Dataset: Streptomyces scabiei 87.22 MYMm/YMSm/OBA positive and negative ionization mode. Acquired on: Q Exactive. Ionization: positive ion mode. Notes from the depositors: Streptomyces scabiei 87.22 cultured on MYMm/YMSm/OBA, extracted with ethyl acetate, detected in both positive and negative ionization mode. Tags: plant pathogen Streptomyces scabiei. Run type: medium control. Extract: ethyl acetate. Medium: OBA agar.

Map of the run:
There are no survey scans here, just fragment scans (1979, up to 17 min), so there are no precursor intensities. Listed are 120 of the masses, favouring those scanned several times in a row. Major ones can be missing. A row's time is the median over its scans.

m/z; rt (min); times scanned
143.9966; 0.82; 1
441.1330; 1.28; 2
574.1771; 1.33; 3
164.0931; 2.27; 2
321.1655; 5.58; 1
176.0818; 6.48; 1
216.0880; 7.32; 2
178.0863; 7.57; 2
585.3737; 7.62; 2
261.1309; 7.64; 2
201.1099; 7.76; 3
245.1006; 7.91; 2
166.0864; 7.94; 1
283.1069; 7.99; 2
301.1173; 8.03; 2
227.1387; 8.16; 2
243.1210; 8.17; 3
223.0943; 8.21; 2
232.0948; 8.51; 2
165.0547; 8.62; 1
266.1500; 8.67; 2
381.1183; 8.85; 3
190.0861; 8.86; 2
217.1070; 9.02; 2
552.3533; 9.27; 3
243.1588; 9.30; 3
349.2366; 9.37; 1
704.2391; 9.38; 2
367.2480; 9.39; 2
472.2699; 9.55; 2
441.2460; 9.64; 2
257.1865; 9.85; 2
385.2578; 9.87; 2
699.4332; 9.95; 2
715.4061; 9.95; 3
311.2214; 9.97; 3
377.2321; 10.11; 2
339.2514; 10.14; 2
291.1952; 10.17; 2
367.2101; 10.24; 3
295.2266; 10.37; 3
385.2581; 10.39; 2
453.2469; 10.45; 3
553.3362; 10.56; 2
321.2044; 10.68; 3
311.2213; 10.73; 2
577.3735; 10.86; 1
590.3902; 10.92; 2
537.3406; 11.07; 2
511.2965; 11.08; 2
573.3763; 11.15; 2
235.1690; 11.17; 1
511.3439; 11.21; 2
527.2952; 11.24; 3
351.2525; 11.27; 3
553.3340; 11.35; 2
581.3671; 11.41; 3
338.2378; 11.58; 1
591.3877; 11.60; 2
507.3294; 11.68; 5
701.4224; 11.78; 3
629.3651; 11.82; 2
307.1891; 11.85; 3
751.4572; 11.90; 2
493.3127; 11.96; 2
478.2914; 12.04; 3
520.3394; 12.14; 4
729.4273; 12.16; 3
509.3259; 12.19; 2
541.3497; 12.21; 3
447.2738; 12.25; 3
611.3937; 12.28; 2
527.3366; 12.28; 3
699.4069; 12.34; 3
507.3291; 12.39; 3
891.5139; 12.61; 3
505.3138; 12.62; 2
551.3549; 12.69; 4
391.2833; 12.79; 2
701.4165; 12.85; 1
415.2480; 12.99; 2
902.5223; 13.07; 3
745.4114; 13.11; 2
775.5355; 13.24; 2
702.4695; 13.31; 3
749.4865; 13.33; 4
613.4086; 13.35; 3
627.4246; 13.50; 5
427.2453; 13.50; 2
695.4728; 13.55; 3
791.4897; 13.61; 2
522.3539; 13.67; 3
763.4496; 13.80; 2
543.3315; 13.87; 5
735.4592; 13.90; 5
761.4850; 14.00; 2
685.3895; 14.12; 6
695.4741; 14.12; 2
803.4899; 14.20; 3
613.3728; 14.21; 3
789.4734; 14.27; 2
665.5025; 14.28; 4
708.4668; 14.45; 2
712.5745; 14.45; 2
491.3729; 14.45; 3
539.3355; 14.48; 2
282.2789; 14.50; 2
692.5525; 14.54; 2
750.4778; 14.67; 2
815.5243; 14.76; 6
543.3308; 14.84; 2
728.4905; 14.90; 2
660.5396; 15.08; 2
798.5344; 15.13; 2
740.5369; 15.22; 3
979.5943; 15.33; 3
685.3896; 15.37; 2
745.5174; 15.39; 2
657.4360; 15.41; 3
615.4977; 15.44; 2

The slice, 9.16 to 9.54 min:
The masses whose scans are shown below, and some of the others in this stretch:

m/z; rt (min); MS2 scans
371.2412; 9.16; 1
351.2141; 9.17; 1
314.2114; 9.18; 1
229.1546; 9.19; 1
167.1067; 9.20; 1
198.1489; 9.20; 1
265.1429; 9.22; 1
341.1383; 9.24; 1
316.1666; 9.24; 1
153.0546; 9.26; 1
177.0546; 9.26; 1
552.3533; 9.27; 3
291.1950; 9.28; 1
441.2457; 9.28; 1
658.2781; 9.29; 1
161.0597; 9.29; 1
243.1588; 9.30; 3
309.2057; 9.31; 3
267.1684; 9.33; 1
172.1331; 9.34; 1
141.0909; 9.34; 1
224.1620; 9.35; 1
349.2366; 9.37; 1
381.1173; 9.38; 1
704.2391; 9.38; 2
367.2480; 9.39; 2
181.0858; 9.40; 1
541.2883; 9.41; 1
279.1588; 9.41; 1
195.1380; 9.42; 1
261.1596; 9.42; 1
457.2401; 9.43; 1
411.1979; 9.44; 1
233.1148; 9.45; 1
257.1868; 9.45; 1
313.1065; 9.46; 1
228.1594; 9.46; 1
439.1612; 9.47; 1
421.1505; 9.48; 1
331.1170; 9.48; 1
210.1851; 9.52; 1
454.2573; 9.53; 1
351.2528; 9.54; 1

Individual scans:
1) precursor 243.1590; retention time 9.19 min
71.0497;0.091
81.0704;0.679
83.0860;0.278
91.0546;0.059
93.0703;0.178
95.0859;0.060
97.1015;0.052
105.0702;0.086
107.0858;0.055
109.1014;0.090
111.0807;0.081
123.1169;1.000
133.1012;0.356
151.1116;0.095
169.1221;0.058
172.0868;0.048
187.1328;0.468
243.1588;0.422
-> Ion C13H23O4+, likely [M+H]+ of C13H22O4; structure open.
Peak formulas, by exact mass:
  m/z 243.1588 precursor
  m/z 187.1328 C10H19O3+ loss of C3H4O
  m/z 169.1221 C10H17O2+ loss of C3H6O2
  m/z 151.1116 C10H15O+ loss of C3H8O3
  m/z 133.1012 C10H13+
  m/z 123.1169 C9H15+
  m/z 111.0807 C7H11O+
  m/z 109.1014 C8H13+
  m/z 107.0858 C8H11+
  m/z 105.0702 C8H9+
  m/z 97.1015 C7H13+
  m/z 95.0859 C7H11+
  m/z 93.0703 C7H9+
  m/z 91.0546 C7H7+
  m/z 83.0860 C6H11+
  m/z 81.0704 C6H9+
  m/z 71.0497 C4H7O+

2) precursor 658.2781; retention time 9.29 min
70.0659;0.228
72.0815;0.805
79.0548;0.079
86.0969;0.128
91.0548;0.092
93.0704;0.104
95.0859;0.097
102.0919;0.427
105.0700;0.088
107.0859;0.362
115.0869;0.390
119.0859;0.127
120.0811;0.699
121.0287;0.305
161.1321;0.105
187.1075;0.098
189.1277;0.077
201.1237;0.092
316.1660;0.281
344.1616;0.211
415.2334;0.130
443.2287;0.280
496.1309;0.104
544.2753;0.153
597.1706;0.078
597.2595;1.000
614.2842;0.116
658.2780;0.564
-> By mass alone: 120.0811 C8H10N+, 119.0859 C9H11+, 115.0869 C5H11N2O+, 107.0859 C8H11+, 105.0700 C8H9+, 102.0919 C5H12NO+, 95.0859 C7H11+, 93.0704 C7H9+, 91.0548 C7H7+, 86.0969 C5H12N+, 79.0548 C6H7+.

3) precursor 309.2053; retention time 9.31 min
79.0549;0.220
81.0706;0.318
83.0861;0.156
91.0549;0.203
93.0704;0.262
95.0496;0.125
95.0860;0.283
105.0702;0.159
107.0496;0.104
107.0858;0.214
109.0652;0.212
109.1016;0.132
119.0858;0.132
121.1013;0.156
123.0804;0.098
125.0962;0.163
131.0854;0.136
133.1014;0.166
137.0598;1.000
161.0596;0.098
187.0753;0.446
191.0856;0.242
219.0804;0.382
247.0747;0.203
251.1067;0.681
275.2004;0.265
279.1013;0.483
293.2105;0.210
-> Best ion formula, uncertain: C18H29O4+.
Peak formulas, by exact mass:
  m/z 161.0596 C10H9O2+
  m/z 137.0598 C8H9O2+
  m/z 133.1014 C10H13+
  m/z 131.0854 C10H11+
  m/z 125.0962 C8H13O+
  m/z 123.0804 C8H11O+
  m/z 121.1013 C9H13+
  m/z 119.0858 C9H11+
  m/z 109.1016 C8H13+
  m/z 109.0652 C7H9O+
  m/z 107.0858 C8H11+
  m/z 107.0496 C7H7O+
  m/z 105.0702 C8H9+
  m/z 95.0860 C7H11+
  m/z 95.0496 C6H7O+
  m/z 93.0704 C7H9+
  m/z 91.0549 C7H7+
  m/z 83.0861 C6H11+
  m/z 81.0706 C6H9+
  m/z 79.0549 C6H7+

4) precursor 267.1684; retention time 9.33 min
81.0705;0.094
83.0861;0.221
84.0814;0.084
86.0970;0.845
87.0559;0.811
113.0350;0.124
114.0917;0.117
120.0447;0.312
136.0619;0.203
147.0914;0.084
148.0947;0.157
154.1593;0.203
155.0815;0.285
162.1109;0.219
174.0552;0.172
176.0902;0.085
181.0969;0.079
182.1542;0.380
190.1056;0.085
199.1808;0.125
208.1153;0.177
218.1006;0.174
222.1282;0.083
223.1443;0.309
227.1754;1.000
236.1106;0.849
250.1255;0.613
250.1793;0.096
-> By mass alone: 155.0815 C7H11N2O2+, 154.1593 C10H20N+, 136.0619 C5H6N5+, 114.0917 C6H12NO+, 87.0559 C3H7N2O+, 86.0970 C5H12N+, 84.0814 C5H10N+, 83.0861 C6H11+, 81.0705 C6H9+.

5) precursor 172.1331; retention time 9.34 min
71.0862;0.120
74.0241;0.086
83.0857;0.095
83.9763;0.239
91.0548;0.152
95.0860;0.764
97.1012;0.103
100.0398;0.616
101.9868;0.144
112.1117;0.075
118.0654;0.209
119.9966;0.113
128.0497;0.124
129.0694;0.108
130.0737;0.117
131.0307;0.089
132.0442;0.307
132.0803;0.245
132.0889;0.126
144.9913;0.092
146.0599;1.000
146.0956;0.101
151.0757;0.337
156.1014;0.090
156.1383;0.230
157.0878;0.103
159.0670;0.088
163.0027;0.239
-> Composition C9H18NO2+; not identified further. Much of the strong signal is not assigned to this ion.

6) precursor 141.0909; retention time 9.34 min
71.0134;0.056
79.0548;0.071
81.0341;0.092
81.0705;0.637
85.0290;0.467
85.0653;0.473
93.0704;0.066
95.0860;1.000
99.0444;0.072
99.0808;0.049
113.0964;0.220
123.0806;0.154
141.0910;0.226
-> Composition C8H13O2+; not identified further.
Ranked candidates:
  3-(oxan-2-yl)propanoic acid, O=C(O)CCC1CCCCO1 as [M+H-H2O]+ (22%)
  Dimedone, CC1(C)CC(=O)CC(=O)C1 as [M+H]+ (10%)
  5-(1-hydroxy-2-methylpropyl)oxolan-2-one, CC(C)C(O)C1CCC(=O)O1 as [M+H-H2O]+ (6%)
  other (62%)
Peak formulas, by exact mass:
  m/z 141.0910 precursor
  m/z 123.0806 C8H11O+ loss of H2O
  m/z 113.0964 C7H13O+ loss of CO
  m/z 99.0808 C6H11O+ loss of C2H2O
  m/z 99.0444 C5H7O2+ loss of C3H6
  m/z 95.0860 C7H11+ loss of CH2O2
  m/z 93.0704 C7H9+ loss of CH4O2
  m/z 85.0653 C5H9O+ loss of C3H4O
  m/z 85.0290 C4H5O2+ loss of C4H8
  m/z 81.0705 C6H9+ loss of C2H4O2
  m/z 81.0341 C5H5O+ loss of C3H8O
  m/z 79.0548 C6H7+ loss of C2H6O2
  m/z 71.0134 C3H3O2+ loss of C5H10

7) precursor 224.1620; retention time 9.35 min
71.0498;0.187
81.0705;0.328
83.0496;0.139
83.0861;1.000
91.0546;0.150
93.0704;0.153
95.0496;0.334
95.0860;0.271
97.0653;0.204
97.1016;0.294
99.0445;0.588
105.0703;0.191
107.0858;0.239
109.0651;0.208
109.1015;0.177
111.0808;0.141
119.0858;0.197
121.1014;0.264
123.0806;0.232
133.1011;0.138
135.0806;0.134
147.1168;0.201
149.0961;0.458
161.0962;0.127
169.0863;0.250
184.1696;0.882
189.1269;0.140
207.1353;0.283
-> Composition C11H23NNaO2+; not identified further. Another ion of the same compound would help confirm this.
Peak formulas, by exact mass:
  m/z 207.1353 C11H20NaO2+ loss of NH3
  m/z 184.1696 C11H22NO+ loss of HNaO
  m/z 147.1168 C11H15+
  m/z 133.1011 C10H13+
  m/z 123.0806 C8H11O+
  m/z 121.1014 C9H13+
  m/z 119.0858 C9H11+
  m/z 111.0808 C7H11O+
  m/z 109.1015 C8H13+
  m/z 109.0651 C7H9O+
  m/z 107.0858 C8H11+
  m/z 105.0703 C8H9+
  m/z 99.0445 C5H7O2+
  m/z 97.1016 C7H13+
  m/z 97.0653 C6H9O+
  m/z 95.0860 C7H11+
  m/z 95.0496 C6H7O+
  m/z 93.0704 C7H9+
  m/z 91.0546 C7H7+
  m/z 83.0861 C6H11+
  m/z 83.0496 C5H7O+
  m/z 81.0705 C6H9+
  m/z 71.0498 C4H7O+

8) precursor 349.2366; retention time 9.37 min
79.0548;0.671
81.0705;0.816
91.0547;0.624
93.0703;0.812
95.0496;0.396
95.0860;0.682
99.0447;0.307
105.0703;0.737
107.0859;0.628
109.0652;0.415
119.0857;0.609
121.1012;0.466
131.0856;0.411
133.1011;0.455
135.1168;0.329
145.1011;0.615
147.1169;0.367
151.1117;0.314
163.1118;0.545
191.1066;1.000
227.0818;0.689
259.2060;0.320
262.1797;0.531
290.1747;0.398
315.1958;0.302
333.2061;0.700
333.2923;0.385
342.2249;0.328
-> By mass alone: 163.1118 C11H15O+, 151.1117 C10H15O+, 147.1169 C11H15+, 145.1011 C11H13+, 135.1168 C10H15+, 133.1011 C10H13+, 131.0856 C10H11+, 121.1012 C9H13+, 119.0857 C9H11+, 109.0652 C7H9O+, 107.0859 C8H11+, 105.0703 C8H9+, 99.0447 C5H7O2+, 95.0860 C7H11+, 95.0496 C6H7O+, 93.0703 C7H9+, 91.0547 C7H7+, 81.0705 C6H9+, 79.0548 C6H7+.

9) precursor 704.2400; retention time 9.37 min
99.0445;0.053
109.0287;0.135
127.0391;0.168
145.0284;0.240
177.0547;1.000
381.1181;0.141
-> Ion C30H42NO18+, likely [M+NH4]+ of C30H38O18; structure open. Likely class: Carboxylic acids and derivatives.
Ranked candidates for C30H38O18 [M+NH4]+:
  COc1cc(C=CC(=O)OCC2OC(COC(C)=O)(OC3OC(COC(C)=O)C(OC(C)=O)C(O)C3OC(C)=O)C(O)C2O)ccc1O (8%)
  COc1cc(C=CC(=O)OC2C(O)C(CO)OC2(COC(C)=O)OC2OC(COC(C)=O)C(O)C(OC(C)=O)C2OC(C)=O)ccc1O (6%)
  COc1cc(C=CC(=O)OC2C(O)C(CO)OC2(COC(C)=O)OC2OC(COC(C)=O)C(OC(C)=O)C(OC(C)=O)C2O)ccc1O (in silico) (4%)
  other (82%)
Peak formulas, by exact mass:
  m/z 381.1181 C18H21O9+
  m/z 177.0547 C10H9O3+
  m/z 145.0284 C9H5O2+
  m/z 127.0391 C6H7O3+
  m/z 109.0287 C6H5O2+
  m/z 99.0445 C5H7O2+

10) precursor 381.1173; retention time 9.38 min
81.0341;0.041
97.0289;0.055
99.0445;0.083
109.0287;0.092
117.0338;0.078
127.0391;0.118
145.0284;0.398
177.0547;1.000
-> Composition C18H21O9+; not identified further.
Ranked candidates for C18H22O10 [M+H-H2O]+:
  COc1cc(C=CC(=O)OCC2OC(O)C(O)C(OC(C)=O)C2O)ccc1O (in silico) (9%)
  COc1cc(C=CC(=O)OC2C(O)OC(CO)C(O)C2OC(C)=O)ccc1O (5%)
  COc1cc(C=CC(=O)OCC2OC(O)C(O)C(O)C2OC(C)=O)ccc1O (in silico) (3%)
  other (83%)
Peak formulas, by exact mass:
  m/z 177.0547 C10H9O3+
  m/z 145.0284 C9H5O2+
  m/z 127.0391 C6H7O3+
  m/z 117.0338 C8H5O+
  m/z 109.0287 C6H5O2+
  m/z 99.0445 C5H7O2+
  m/z 97.0289 C5H5O2+
  m/z 81.0341 C5H5O+

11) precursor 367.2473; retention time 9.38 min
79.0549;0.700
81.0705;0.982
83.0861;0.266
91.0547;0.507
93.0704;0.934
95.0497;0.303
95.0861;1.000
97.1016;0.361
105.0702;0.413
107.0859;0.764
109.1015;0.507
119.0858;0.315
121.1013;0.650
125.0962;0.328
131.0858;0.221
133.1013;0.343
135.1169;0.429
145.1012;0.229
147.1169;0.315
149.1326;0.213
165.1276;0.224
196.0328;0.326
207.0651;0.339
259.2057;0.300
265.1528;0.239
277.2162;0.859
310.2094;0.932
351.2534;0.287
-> By mass alone: 165.1276 C11H17O+, 149.1326 C11H17+, 147.1169 C11H15+, 145.1012 C11H13+, 135.1169 C10H15+, 133.1013 C10H13+, 131.0858 C10H11+, 125.0962 C8H13O+, 121.1013 C9H13+, 119.0858 C9H11+, 109.1015 C8H13+, 107.0859 C8H11+, 105.0702 C8H9+, 97.1016 C7H13+, 95.0861 C7H11+, 95.0497 C6H7O+, 93.0704 C7H9+, 91.0547 C7H7+, 83.0861 C6H11+, 81.0705 C6H9+, 79.0549 C6H7+.

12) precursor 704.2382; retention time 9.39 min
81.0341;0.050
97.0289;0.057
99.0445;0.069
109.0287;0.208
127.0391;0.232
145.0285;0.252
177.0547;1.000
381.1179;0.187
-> Ion C30H42NO18+, likely [M+NH4]+ of C30H38O18; structure open. Likely class: Carboxylic acids and derivatives.
Ranked candidates for C30H38O18 [M+NH4]+:
  COc1cc(C=CC(=O)OCC2OC(COC(C)=O)(OC3OC(COC(C)=O)C(OC(C)=O)C(O)C3OC(C)=O)C(O)C2O)ccc1O (8%)
  COc1cc(C=CC(=O)OC2C(O)C(CO)OC2(COC(C)=O)OC2OC(COC(C)=O)C(O)C(OC(C)=O)C2OC(C)=O)ccc1O (6%)
  COc1cc(C=CC(=O)OC2C(O)C(CO)OC2(COC(C)=O)OC2OC(COC(C)=O)C(OC(C)=O)C(OC(C)=O)C2O)ccc1O (in silico) (4%)
  other (82%)
Peak formulas, by exact mass:
  m/z 381.1179 C18H21O9+
  m/z 177.0547 C10H9O3+
  m/z 145.0285 C9H5O2+
  m/z 127.0391 C6H7O3+
  m/z 109.0287 C6H5O2+
  m/z 99.0445 C5H7O2+
  m/z 97.0289 C5H5O2+
  m/z 81.0341 C5H5O+

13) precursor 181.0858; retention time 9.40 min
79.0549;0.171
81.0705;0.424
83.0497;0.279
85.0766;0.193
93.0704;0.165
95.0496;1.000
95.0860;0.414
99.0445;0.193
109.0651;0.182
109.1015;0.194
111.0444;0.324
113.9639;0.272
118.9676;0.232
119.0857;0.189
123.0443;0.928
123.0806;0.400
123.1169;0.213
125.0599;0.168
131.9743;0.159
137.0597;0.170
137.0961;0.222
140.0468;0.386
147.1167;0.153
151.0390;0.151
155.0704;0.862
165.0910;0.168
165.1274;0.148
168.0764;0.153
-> Composition C10H13O3+; not identified further.
Peak formulas, by exact mass:
  m/z 155.0704 C8H11O3+ loss of C2H2
  m/z 151.0390 C8H7O3+ loss of C2H6
  m/z 140.0468 C7H8O3+•
  m/z 137.0961 C9H13O+ loss of CO2
  m/z 137.0597 C8H9O2+ loss of C2H4O
  m/z 125.0599 C7H9O2+ loss of C3H4O
  m/z 123.0806 C8H11O+ loss of C2H2O2
  m/z 123.0443 C7H7O2+ loss of C3H6O
  m/z 119.0857 C9H11+ loss of CH2O3
  m/z 111.0444 C6H7O2+ loss of C4H6O
  m/z 109.1015 C8H13+ loss of C2O3
  m/z 109.0651 C7H9O+ loss of C3H4O2
  m/z 99.0445 C5H7O2+ loss of C5H6O
  m/z 95.0860 C7H11+ loss of C3H2O3
  m/z 95.0496 C6H7O+ loss of C4H6O2
  m/z 93.0704 C7H9+ loss of C3H4O3
  m/z 83.0497 C5H7O+ loss of C5H6O2
  m/z 81.0705 C6H9+
  m/z 79.0549 C6H7+

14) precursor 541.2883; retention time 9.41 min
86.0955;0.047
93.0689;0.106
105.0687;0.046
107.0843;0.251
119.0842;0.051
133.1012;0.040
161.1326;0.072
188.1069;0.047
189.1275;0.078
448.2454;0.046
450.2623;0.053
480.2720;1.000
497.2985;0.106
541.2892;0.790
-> Tentatively COC1CCC=C(C)C(=O)Nc2ccc(O)c(c2)CC(C)CC(OC)C(O)C(C)C=C(C)C1OC(N)=O or a related isomer (C28H42N2O7, [M+Na]+).
Peak formulas, by exact mass:
  m/z 541.2892 precursor
  m/z 497.2985 C27H42N2NaO5+ loss of CO2
  m/z 480.2720 C27H39NNaO5+ loss of CH3NO2
  m/z 450.2623 C26H37NNaO4+ loss of C2H5NO3
  m/z 189.1275 C13H17O+
  m/z 188.1069 C12H14NO+
  m/z 161.1326 C12H17+
  m/z 133.1012 C10H13+

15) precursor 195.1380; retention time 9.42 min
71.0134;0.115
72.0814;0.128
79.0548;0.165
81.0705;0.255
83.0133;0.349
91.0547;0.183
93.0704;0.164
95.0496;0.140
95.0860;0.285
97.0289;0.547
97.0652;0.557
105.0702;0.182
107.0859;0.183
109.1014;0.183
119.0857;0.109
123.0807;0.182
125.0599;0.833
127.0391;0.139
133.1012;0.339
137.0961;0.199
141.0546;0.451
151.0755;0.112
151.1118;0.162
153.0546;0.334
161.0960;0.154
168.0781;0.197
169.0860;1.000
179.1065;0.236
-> Composition C12H19O2+; not identified further.
Ranked candidates for C12H18O2 [M+H]+:
  C=C(C)C1CC=C(C)C(OC(C)=O)C1 (40%)
  Myrtenyl acetate, CC(=O)OCC1=CCC2CC1C2(C)C (6%)
  other (54%)
Peak formulas, by exact mass:
  m/z 179.1065 C11H15O2+ loss of CH4
  m/z 161.0960 C11H13O+
  m/z 151.1118 C10H15O+ loss of C2H4O
  m/z 151.0755 C9H11O2+ loss of C3H8
  m/z 137.0961 C9H13O+ loss of C3H6O
  m/z 133.1012 C10H13+ loss of C2H6O2
  m/z 125.0599 C7H9O2+ loss of C5H10
  m/z 123.0807 C8H11O+ loss of C4H8O
  m/z 119.0857 C9H11+ loss of C3H8O2
  m/z 109.1014 C8H13+ loss of C4H6O2
  m/z 107.0859 C8H11+ loss of C4H8O2
  m/z 105.0702 C8H9+ loss of C4H10O2
  m/z 97.0652 C6H9O+ loss of C6H10O
  m/z 97.0289 C5H5O2+ loss of C7H14
  m/z 95.0860 C7H11+
  m/z 95.0496 C6H7O+
  m/z 93.0704 C7H9+
  m/z 91.0547 C7H7+
  m/z 83.0133 C4H3O2+
  m/z 81.0705 C6H9+
  m/z 79.0548 C6H7+
  m/z 71.0134 C3H3O2+

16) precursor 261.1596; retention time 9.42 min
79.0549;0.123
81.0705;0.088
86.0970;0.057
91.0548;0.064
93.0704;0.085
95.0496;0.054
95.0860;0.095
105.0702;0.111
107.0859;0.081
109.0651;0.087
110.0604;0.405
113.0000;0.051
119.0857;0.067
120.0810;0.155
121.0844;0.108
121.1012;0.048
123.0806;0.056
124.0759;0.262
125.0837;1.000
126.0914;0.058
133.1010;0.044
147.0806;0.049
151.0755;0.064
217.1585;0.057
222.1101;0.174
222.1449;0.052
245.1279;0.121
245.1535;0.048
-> Ion C15H21N2O2+, likely [M+H]+ of C15H20N2O2; structure open.
Peak formulas, by exact mass:
  m/z 151.0755 C9H11O2+
  m/z 147.0806 C10H11O+
  m/z 133.1010 C10H13+
  m/z 126.0914 C7H12NO+
  m/z 124.0759 C7H10NO+
  m/z 123.0806 C8H11O+
  m/z 121.1012 C9H13+
  m/z 120.0810 C8H10N+
  m/z 119.0857 C9H11+
  m/z 110.0604 C6H8NO+
  m/z 109.0651 C7H9O+
  m/z 107.0859 C8H11+
  m/z 105.0702 C8H9+
  m/z 95.0860 C7H11+
  m/z 95.0496 C6H7O+
  m/z 93.0704 C7H9+
  m/z 91.0548 C7H7+
  m/z 86.0970 C5H12N+
  m/z 81.0705 C6H9+
  m/z 79.0549 C6H7+

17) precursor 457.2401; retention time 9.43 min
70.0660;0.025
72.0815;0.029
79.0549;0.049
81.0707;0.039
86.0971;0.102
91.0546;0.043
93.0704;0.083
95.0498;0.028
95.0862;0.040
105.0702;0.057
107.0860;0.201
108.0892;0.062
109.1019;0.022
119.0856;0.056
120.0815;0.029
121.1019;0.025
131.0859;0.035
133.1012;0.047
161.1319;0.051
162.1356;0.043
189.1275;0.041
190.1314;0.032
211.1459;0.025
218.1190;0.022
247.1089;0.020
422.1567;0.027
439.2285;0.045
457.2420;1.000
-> Best ion formula, uncertain: C19H33N6O7+. This spectrum alone may not be enough to confirm it.
Peak formulas, by exact mass:
  m/z 457.2420 precursor
  m/z 247.1089 C13H15N2O3+
  m/z 189.1275 C13H17O+
  m/z 162.1356 C5H16N5O+
  m/z 161.1319 C12H17+
  m/z 133.1012 C10H13+
  m/z 131.0859 C10H11+
  m/z 121.1019 C9H13+
  m/z 120.0815 C8H10N+
  m/z 119.0856 C9H11+
  m/z 109.1019 C8H13+
  m/z 107.0860 C8H11+
  m/z 105.0702 C8H9+
  m/z 95.0862 C7H11+
  m/z 95.0498 C6H7O+
  m/z 93.0704 C7H9+
  m/z 91.0546 C7H7+
  m/z 86.0971 C5H12N+
  m/z 81.0707 C6H9+
  m/z 79.0549 C6H7+
  m/z 72.0815 C4H10N+
  m/z 70.0660 C4H8N+

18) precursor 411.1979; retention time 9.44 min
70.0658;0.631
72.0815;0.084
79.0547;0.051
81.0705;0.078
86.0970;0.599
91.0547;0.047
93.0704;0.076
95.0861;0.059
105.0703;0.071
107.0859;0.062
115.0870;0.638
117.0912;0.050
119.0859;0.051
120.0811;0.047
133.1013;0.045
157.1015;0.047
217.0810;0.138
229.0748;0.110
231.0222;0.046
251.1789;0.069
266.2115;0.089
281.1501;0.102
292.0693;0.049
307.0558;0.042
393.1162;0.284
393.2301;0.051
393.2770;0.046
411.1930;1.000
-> By mass alone: 157.1015 C12H13+, 133.1013 C10H13+, 120.0811 C8H10N+, 119.0859 C9H11+, 117.0912 C6H13O2+, 115.0870 C5H11N2O+, 107.0859 C8H11+, 105.0703 C8H9+, 95.0861 C7H11+, 93.0704 C7H9+, 91.0547 C7H7+, 86.0970 C5H12N+, 81.0705 C6H9+, 79.0547 C6H7+.

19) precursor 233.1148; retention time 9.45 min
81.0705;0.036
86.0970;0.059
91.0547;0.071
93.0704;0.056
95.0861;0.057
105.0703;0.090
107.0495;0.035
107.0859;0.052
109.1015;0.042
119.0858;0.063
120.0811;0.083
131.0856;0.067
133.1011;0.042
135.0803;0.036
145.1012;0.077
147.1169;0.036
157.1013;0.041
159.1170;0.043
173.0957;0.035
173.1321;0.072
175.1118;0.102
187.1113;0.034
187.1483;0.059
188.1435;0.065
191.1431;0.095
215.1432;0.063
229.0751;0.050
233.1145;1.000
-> By mass alone: 147.1169 C11H15+, 135.0803 C9H11O+, 133.1011 C10H13+, 119.0858 C9H11+, 109.1015 C8H13+, 107.0859 C8H11+, 107.0495 C7H7O+, 105.0703 C8H9+, 95.0861 C7H11+, 93.0704 C7H9+, 91.0547 C7H7+, 86.0970 C5H12N+, 81.0705 C6H9+.

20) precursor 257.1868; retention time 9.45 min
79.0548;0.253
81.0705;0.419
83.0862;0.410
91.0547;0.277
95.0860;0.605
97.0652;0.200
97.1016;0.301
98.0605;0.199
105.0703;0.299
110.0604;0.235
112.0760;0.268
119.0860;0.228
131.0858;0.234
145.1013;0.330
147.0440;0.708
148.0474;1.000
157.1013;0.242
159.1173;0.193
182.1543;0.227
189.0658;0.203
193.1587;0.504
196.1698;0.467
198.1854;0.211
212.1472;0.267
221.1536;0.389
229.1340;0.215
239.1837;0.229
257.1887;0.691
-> Neutral losses: C2H5NO2 to 182.1543. By mass alone: 119.0860 C9H11+, 112.0760 C6H10NO+, 110.0604 C6H8NO+, 105.0703 C8H9+, 98.0605 C5H8NO+, 97.1016 C7H13+, 97.0652 C6H9O+, 95.0860 C7H11+, 91.0547 C7H7+, 83.0862 C6H11+, 81.0705 C6H9+, 79.0548 C6H7+.

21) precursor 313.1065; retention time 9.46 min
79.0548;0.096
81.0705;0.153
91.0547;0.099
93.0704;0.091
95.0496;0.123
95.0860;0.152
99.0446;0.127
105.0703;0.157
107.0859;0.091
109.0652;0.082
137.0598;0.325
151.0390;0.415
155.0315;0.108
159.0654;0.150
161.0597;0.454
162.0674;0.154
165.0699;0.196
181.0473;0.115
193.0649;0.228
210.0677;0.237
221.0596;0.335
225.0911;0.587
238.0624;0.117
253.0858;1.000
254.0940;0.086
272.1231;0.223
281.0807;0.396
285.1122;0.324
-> Composition C18H17O5+; not identified further.
Peak formulas, by exact mass:
  m/z 285.1122 C17H17O4+ loss of CO
  m/z 281.0807 C17H13O4+ loss of CH4O
  m/z 253.0858 C16H13O3+ loss of C2H4O2
  m/z 238.0624 C15H10O3+•
  m/z 225.0911 C15H13O2+ loss of C3H4O3
  m/z 221.0596 C15H9O2+ loss of C3H8O3
  m/z 210.0677 C14H10O2+•
  m/z 193.0649 C14H9O+
  m/z 165.0699 C13H9+
  m/z 162.0674 C10H10O2+•
  m/z 161.0597 C10H9O2+
  m/z 159.0654 C7H11O4+
  m/z 151.0390 C8H7O3+
  m/z 137.0598 C8H9O2+
  m/z 109.0652 C7H9O+
  m/z 107.0859 C8H11+
  m/z 105.0703 C8H9+
  m/z 99.0446 C5H7O2+
  m/z 95.0860 C7H11+
  m/z 95.0496 C6H7O+
  m/z 93.0704 C7H9+
  m/z 91.0547 C7H7+
  m/z 81.0705 C6H9+
  m/z 79.0548 C6H7+

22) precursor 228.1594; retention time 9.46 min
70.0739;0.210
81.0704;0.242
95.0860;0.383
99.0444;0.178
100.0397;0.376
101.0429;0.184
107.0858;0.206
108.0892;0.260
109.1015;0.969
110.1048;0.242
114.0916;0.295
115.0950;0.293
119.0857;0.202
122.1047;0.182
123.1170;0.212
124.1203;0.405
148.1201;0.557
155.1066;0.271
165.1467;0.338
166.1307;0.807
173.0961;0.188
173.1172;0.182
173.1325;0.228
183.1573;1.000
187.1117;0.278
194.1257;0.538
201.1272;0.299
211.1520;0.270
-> Best ion formula, uncertain: C12H22NO3+. Much of the strong signal is not assigned to this ion.

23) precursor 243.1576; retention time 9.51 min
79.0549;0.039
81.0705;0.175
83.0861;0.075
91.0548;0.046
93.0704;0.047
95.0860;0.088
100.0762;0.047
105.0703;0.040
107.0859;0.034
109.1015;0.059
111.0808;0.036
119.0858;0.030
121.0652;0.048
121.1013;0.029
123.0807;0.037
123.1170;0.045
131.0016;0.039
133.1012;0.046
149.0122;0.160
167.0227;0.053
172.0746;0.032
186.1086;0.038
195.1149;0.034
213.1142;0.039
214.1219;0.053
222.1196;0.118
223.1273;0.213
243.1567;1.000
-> By mass alone: 123.1170 C9H15+, 123.0807 C8H11O+, 121.1013 C9H13+, 111.0808 C7H11O+, 109.1015 C8H13+, 107.0859 C8H11+.

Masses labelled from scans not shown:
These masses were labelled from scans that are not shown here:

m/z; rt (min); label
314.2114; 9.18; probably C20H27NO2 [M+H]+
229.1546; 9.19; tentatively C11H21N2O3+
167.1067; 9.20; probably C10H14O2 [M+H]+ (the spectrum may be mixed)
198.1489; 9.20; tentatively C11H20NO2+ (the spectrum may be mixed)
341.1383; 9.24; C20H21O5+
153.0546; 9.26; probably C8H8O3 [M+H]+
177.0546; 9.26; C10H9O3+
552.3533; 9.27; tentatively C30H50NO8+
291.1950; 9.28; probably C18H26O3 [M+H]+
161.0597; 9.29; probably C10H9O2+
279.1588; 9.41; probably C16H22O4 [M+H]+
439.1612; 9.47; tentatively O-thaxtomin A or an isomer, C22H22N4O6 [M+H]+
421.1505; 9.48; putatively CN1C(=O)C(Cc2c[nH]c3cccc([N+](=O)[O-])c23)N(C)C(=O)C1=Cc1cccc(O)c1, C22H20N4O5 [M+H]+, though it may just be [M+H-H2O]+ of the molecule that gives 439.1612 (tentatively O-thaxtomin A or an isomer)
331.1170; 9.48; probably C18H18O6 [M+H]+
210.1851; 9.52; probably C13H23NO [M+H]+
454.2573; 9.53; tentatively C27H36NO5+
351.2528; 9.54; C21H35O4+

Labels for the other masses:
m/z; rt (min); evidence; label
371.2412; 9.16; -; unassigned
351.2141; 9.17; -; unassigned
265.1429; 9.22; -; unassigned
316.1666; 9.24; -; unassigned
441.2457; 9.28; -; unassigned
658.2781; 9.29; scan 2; unassigned
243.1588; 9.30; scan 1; probably C13H22O4 [M+H]+
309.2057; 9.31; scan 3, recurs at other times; tentatively C18H29O4+ (perhaps background, or a peak's tail)
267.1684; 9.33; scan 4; unassigned
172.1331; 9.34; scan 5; probably C9H18NO2+ (the spectrum may be mixed)
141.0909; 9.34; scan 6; C8H13O2+
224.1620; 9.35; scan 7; probably C11H23NNaO2+
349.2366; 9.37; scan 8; unassigned
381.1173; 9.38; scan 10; C18H21O9+
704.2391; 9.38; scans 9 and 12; probably C30H38O18 [M+NH4]+
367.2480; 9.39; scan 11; unassigned
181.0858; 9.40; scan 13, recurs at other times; C10H13O3+ (perhaps background, or a peak's tail)
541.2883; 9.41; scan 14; tentatively COC1CCC=C(C)C(=O)Nc2ccc(O)c(c2)CC(C)CC(OC)C(O)C(C)C=C(C)C1OC(N)=O or an isomer, C28H42N2O7 [M+Na]+
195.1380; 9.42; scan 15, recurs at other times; C12H19O2+ (perhaps background, or a peak's tail)
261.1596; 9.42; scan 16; probably C15H20N2O2 [M+H]+
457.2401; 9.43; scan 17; tentatively C19H33N6O7+
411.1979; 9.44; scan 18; unassigned
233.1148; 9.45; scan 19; unassigned
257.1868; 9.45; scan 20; unassigned
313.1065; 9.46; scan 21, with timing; probably [M+H-H2O]+ of the molecule that gives 331.1170 (C18H18O6)
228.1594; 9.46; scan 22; tentatively C12H22NO3+ (the spectrum may be mixed)

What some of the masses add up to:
- At 9.48 min, 2 masses probably come from one molecule, C18H18O6: 331.1170 [M+H]+ and 313.1065 [M+H-H2O]+.